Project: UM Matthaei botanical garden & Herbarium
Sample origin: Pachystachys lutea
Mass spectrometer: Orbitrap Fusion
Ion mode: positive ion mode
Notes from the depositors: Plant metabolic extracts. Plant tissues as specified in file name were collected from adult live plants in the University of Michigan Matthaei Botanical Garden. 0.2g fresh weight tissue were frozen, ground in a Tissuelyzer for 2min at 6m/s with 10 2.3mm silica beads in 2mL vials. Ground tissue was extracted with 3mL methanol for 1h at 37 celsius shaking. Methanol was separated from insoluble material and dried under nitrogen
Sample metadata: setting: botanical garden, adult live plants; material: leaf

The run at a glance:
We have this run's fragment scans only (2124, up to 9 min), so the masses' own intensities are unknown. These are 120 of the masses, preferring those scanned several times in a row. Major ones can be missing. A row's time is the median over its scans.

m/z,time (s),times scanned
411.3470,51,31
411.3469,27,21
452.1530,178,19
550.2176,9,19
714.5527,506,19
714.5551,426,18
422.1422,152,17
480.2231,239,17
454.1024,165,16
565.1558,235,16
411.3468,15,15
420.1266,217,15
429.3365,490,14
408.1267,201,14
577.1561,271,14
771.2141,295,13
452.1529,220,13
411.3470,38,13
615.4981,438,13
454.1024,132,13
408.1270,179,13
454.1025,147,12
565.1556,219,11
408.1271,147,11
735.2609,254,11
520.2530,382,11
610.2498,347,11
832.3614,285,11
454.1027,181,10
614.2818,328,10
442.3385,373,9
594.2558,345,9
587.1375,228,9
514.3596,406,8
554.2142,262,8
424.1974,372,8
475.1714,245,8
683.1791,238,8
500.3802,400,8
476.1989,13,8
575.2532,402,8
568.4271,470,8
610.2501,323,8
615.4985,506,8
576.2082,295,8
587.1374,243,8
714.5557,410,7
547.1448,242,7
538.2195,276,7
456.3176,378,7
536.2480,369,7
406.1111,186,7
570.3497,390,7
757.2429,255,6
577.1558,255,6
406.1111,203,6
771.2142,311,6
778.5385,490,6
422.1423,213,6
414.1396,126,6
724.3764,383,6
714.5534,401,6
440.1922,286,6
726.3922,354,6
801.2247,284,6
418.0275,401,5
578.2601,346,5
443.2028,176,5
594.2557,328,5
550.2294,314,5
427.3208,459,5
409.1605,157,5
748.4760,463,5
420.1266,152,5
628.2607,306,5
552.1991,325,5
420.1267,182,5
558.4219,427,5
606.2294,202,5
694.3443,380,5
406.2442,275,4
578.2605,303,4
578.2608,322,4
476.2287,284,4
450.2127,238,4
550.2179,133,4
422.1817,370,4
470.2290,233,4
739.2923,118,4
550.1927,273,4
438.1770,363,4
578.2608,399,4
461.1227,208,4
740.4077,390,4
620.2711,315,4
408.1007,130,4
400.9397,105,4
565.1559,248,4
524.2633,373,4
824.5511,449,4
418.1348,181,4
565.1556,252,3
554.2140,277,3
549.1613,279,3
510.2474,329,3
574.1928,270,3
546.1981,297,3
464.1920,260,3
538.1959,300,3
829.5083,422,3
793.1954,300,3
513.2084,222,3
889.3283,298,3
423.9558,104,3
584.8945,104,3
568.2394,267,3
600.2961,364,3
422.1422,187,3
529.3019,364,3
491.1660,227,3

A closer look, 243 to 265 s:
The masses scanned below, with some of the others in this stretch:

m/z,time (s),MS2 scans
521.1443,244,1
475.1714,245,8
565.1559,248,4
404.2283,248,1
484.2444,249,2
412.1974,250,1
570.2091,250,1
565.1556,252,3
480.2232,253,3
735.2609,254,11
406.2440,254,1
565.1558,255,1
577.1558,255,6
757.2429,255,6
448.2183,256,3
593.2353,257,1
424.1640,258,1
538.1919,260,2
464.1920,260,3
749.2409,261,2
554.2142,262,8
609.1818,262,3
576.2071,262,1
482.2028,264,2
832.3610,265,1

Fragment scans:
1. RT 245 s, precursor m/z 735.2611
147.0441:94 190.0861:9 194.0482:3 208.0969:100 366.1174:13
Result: Ion formula probably C34H43N2O16+. This ion alone may not settle the call. Estimated probability 0.61.
Annotated peaks: 147.0441 C9H7O2+; 190.0861 C11H12NO2+; 208.0969 C11H14NO3+; 366.1174 C17H20NO8+

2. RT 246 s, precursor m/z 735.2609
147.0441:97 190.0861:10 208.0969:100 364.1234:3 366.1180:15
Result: Ion formula probably C34H43N2O16+. This ion alone may not settle the call. Estimated probability 0.60.
Annotated peaks: 147.0441 C9H7O2+; 190.0861 C11H12NO2+; 208.0969 C11H14NO3+; 366.1180 C17H20NO8+

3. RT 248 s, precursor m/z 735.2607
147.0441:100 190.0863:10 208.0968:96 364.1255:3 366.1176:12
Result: Ion formula probably C34H43N2O16+. This ion alone may not settle the call. Estimated probability 0.53.
Annotated peaks: 147.0441 C9H7O2+; 190.0863 C11H12NO2+; 208.0968 C11H14NO3+; 366.1176 C17H20NO8+

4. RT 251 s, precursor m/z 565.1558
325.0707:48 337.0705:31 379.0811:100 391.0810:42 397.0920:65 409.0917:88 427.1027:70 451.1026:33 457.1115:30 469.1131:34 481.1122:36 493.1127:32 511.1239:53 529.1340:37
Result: Ion formula C26H29O14+; adduct and structure open. Estimated probability 1.00. Likely class: Flavonoids.
Annotated peaks: 325.0707 C18H13O6+; 337.0705 C19H13O6+; 397.0920 C21H17O8+; 427.1027 C22H19O9+; 451.1026 C24H19O9+; 469.1131 C24H21O10+; 481.1122 C25H21O10+; 493.1127 C26H21O10+; 511.1239 C26H23O11+ (3 H2O lost); 529.1340 C26H25O12+ (2 H2O lost)

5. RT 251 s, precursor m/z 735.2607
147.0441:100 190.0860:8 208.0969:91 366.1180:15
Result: Candidate ion formulas, none certain: C34H43N2O16+, score 0.46.

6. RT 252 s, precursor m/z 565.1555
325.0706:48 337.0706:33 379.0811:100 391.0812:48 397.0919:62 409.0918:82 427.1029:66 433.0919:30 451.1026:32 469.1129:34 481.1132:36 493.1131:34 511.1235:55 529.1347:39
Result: Ion formula C26H29O14+; adduct and structure open. Estimated probability 1.00.
Annotated peaks: 325.0706 C18H13O6+; 337.0706 C19H13O6+; 397.0919 C21H17O8+; 427.1029 C22H19O9+; 433.0919 C24H17O8+; 451.1026 C24H19O9+; 469.1129 C24H21O10+; 481.1132 C25H21O10+; 493.1131 C26H21O10+; 511.1235 C26H23O11+ (3 H2O lost); 529.1347 C26H25O12+ (2 H2O lost)

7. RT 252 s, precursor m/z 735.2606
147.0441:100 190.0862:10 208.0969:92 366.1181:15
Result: Candidate ion formulas, none certain: C34H43N2O16+, score 0.49.

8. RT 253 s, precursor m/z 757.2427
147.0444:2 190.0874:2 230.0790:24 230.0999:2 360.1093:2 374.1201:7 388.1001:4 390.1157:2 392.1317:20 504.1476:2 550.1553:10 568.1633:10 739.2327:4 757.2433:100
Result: Candidate ion formulas, none certain: C34H40F3N2O14+, score 0.50; C37H44BrF2N4O6+, score 0.50. Precursor loses H2O to 739.2327.

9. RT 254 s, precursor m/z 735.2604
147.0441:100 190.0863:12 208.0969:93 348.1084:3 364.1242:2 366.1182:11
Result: Candidate ion formulas, none certain: C34H43N2O16+, score 0.39.

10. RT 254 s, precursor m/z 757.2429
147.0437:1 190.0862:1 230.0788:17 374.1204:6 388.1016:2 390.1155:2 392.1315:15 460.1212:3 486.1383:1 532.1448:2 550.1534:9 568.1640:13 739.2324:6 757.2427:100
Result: Level 4: C34H39F3N2O14 | [M+H]+.
Annotated peaks: 147.0437 C9H7O2+; 190.0862 C11H12NO2+; 739.2324 C34H38F3N2O13+ (H2O lost); 757.2427 C34H40F3N2O14+ (precursor)

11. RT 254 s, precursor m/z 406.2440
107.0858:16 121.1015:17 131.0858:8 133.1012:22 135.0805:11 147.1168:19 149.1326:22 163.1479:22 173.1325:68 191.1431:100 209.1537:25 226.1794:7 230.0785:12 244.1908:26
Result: Ion formula C19H36NO8+; adduct and structure open. A better scan would help confirm this. Estimated probability 0.90.
Annotated peaks: 107.0858 C8H11+; 121.1015 C9H13+; 131.0858 C10H11+; 133.1012 C10H13+; 135.0805 C9H11O+; 147.1168 C11H15+; 149.1326 C11H17+; 163.1479 C12H19+; 173.1325 C13H17+; 191.1431 C13H19O+; 209.1537 C13H21O2+; 226.1794 C13H24NO2+; 230.0785 C10H14O6+•; 244.1908 C13H26NO3+

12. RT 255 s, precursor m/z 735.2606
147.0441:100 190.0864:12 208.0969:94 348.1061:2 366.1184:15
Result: Candidate ion formulas, none certain: C34H43N2O16+, score 0.43.

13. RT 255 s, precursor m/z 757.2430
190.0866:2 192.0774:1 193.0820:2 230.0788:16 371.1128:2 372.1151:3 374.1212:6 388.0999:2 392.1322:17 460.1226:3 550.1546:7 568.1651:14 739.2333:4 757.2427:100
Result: Precursor loses H2O to 739.2333.

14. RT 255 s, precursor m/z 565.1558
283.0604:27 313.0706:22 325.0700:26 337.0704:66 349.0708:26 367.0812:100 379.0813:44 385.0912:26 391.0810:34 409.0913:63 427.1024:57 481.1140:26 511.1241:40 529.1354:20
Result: Ion C26H29O14+, likely [M+H]+ of C26H28O14; structure open. A better scan would help confirm this. Estimated probability 0.92.
Possible structures for C26H28O14 [M+H]+ (probability): O=c1cc(-c2ccc(O)cc2)oc2c(C3OC(CO)C(O)C(O)C3OC3OCC(O)C(O)C3O)c(O)cc(O)c12: 0.30; Isovitexin 2''-O-arabinoside, O=c1cc(-c2ccc(O)cc2)oc2cc(O)c(C3OC(CO)C(O)C(O)C3OC3OCC(O)C(O)C3O)c(O)c12: 0.11; not listed: 0.59
Annotated peaks: 283.0604 C16H11O5+; 313.0706 C17H13O6+; 325.0700 C18H13O6+; 337.0704 C19H13O6+; 367.0812 C20H15O7+; 385.0912 C20H17O8+; 427.1024 C22H19O9+; 481.1140 C25H21O10+; 511.1241 C26H23O11+ (3 H2O lost); 529.1354 C26H25O12+ (2 H2O lost)

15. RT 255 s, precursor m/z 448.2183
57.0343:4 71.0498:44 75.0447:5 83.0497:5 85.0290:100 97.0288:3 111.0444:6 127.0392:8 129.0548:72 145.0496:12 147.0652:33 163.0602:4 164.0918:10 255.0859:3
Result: Tentatively CC1OC(OC2C(O)C(CO)OC(OCCc3ccccc3)C2O)C(O)C(O)C1O or a related isomer (C20H30O10, [M+NH4]+). Estimated probability 0.52. Likely class: Organooxygen compounds.
Annotated peaks: 71.0498 C4H7O+; 75.0447 C3H7O2+; 83.0497 C5H7O+; 85.0290 C4H5O2+; 111.0444 C6H7O2+; 127.0392 C6H7O3+; 129.0548 C6H9O3+; 145.0496 C6H9O4+; 147.0652 C6H11O4+; 163.0602 C6H11O5+; 164.0918 C6H14NO4+

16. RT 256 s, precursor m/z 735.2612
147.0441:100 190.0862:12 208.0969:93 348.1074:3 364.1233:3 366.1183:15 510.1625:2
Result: Candidate ion formulas, none certain: C34H43N2O16+, score 0.48.

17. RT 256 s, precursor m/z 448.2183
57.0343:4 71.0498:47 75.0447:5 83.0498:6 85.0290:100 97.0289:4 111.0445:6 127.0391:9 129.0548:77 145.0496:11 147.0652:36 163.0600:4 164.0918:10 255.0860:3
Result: Tentatively CC1OC(OC2C(O)C(CO)OC(OCCc3ccccc3)C2O)C(O)C(O)C1O or a related isomer (C20H30O10, [M+NH4]+). Estimated probability 0.52. Likely class: Organooxygen compounds.
Annotated peaks: 57.0343 C3H5O+; 71.0498 C4H7O+; 75.0447 C3H7O2+; 83.0498 C5H7O+; 85.0290 C4H5O2+; 111.0445 C6H7O2+; 127.0391 C6H7O3+; 129.0548 C6H9O3+; 145.0496 C6H9O4+; 147.0652 C6H11O4+; 163.0600 C6H11O5+; 164.0918 C6H14NO4+

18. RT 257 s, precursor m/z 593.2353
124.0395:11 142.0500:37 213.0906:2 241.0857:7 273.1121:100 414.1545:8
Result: Candidate ion formulas, none certain: C28H37N2O12+, score 0.20. By mass alone: 142.0500 C6H8NO3+, 124.0395 C6H6NO2+.

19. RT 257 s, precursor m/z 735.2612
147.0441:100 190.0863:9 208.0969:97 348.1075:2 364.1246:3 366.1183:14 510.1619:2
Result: Candidate ion formulas, none certain: C34H43N2O16+, score 0.47.

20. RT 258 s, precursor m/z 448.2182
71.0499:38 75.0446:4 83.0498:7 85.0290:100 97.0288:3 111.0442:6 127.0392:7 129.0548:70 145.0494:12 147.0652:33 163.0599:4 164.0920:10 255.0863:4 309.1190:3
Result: Tentatively CC1OC(OC2C(O)C(CO)OC(OCCc3ccccc3)C2O)C(O)C(O)C1O or a related isomer (C20H30O10, [M+NH4]+). Estimated probability 0.52. Likely class: Organooxygen compounds.
Annotated peaks: 71.0499 C4H7O+; 75.0446 C3H7O2+; 83.0498 C5H7O+; 85.0290 C4H5O2+; 111.0442 C6H7O2+; 127.0392 C6H7O3+; 129.0548 C6H9O3+; 145.0494 C6H9O4+; 147.0652 C6H11O4+; 163.0599 C6H11O5+; 164.0920 C6H14NO4+

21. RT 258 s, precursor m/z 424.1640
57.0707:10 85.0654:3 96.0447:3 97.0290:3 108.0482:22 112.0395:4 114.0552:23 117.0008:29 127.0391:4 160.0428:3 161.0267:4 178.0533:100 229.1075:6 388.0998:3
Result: Candidate ion formulas, none certain: C17H30NO9S+, score 0.26. By mass alone: 114.0552 C5H8NO2+.

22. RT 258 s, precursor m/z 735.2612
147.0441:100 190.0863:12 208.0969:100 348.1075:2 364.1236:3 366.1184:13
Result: Candidate ion formulas, none certain: C34H43N2O16+, score 0.49.

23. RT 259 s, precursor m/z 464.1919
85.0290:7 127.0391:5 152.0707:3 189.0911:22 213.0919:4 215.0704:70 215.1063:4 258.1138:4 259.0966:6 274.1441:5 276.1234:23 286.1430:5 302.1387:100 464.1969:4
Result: Ion formula probably C23H30NO9+. Estimated probability 0.68.
Annotated peaks: 85.0290 C4H5O2+; 127.0391 C6H7O3+; 189.0911 C12H13O2+; 215.0704 C13H11O3+; 258.1138 C15H16NO3+; 259.0966 C15H15O4+; 274.1441 C16H20NO3+; 276.1234 C15H18NO4+; 286.1430 C17H20NO3+; 302.1387 C17H20NO4+; 464.1969 C23H30NO9+ (precursor)

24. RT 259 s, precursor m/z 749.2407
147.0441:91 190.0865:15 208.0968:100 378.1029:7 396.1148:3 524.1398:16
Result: Candidate ion formulas, none certain: C34H41N2O17+, score 0.45.

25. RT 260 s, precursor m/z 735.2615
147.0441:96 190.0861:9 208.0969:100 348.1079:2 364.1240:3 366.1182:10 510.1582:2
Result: Candidate ion formulas, none certain: C34H43N2O16+, score 0.47.

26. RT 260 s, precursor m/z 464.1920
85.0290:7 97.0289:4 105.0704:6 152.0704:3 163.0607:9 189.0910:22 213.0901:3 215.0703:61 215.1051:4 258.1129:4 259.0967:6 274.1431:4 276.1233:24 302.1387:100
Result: Ion formula probably C23H30NO9+. Estimated probability 0.68.
Annotated peaks: 85.0290 C4H5O2+; 105.0704 C8H9+; 163.0607 C6H11O5+; 189.0910 C12H13O2+; 215.0703 C13H11O3+; 258.1129 C15H16NO3+; 259.0967 C15H15O4+; 274.1431 C16H20NO3+; 276.1233 C15H18NO4+; 302.1387 C17H20NO4+

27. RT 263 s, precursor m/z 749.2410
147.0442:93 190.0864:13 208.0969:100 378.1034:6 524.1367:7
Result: Candidate ion formulas, none certain: C34H41N2O17+, score 0.51. If C34H41N2O17+: fragments: 378.1034 C14H20NO11+, 208.0969 C11H14NO3+, 190.0864 C11H12NO2+, 147.0442 C9H7O2+.

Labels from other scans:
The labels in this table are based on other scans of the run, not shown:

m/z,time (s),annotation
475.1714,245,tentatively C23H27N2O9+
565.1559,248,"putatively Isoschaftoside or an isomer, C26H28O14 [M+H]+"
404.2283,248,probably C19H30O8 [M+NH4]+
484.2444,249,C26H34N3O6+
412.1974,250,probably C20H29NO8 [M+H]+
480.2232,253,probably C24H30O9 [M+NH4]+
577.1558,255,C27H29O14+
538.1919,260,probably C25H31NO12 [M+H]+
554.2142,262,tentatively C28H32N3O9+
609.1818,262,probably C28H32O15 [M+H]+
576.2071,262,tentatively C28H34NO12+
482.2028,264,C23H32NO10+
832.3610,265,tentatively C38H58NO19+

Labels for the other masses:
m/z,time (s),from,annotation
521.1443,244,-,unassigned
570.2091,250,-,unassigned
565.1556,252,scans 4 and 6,C26H29O14+
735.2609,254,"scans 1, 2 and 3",tentatively C34H43N2O16+
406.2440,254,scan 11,probably C19H36NO8+
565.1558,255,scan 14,probably C26H28O14 [M+H]+
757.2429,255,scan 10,probably C34H39F3N2O14 [M+H]+
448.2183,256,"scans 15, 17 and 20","tentatively CC1OC(OC2C(O)C(CO)OC(OCCc3ccccc3)C2O)C(O)C(O)C1O or an isomer, C20H30O10 [M+NH4]+"
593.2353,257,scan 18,unassigned
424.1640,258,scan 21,unassigned
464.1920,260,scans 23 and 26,tentatively C23H30NO9+
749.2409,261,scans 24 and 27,unassigned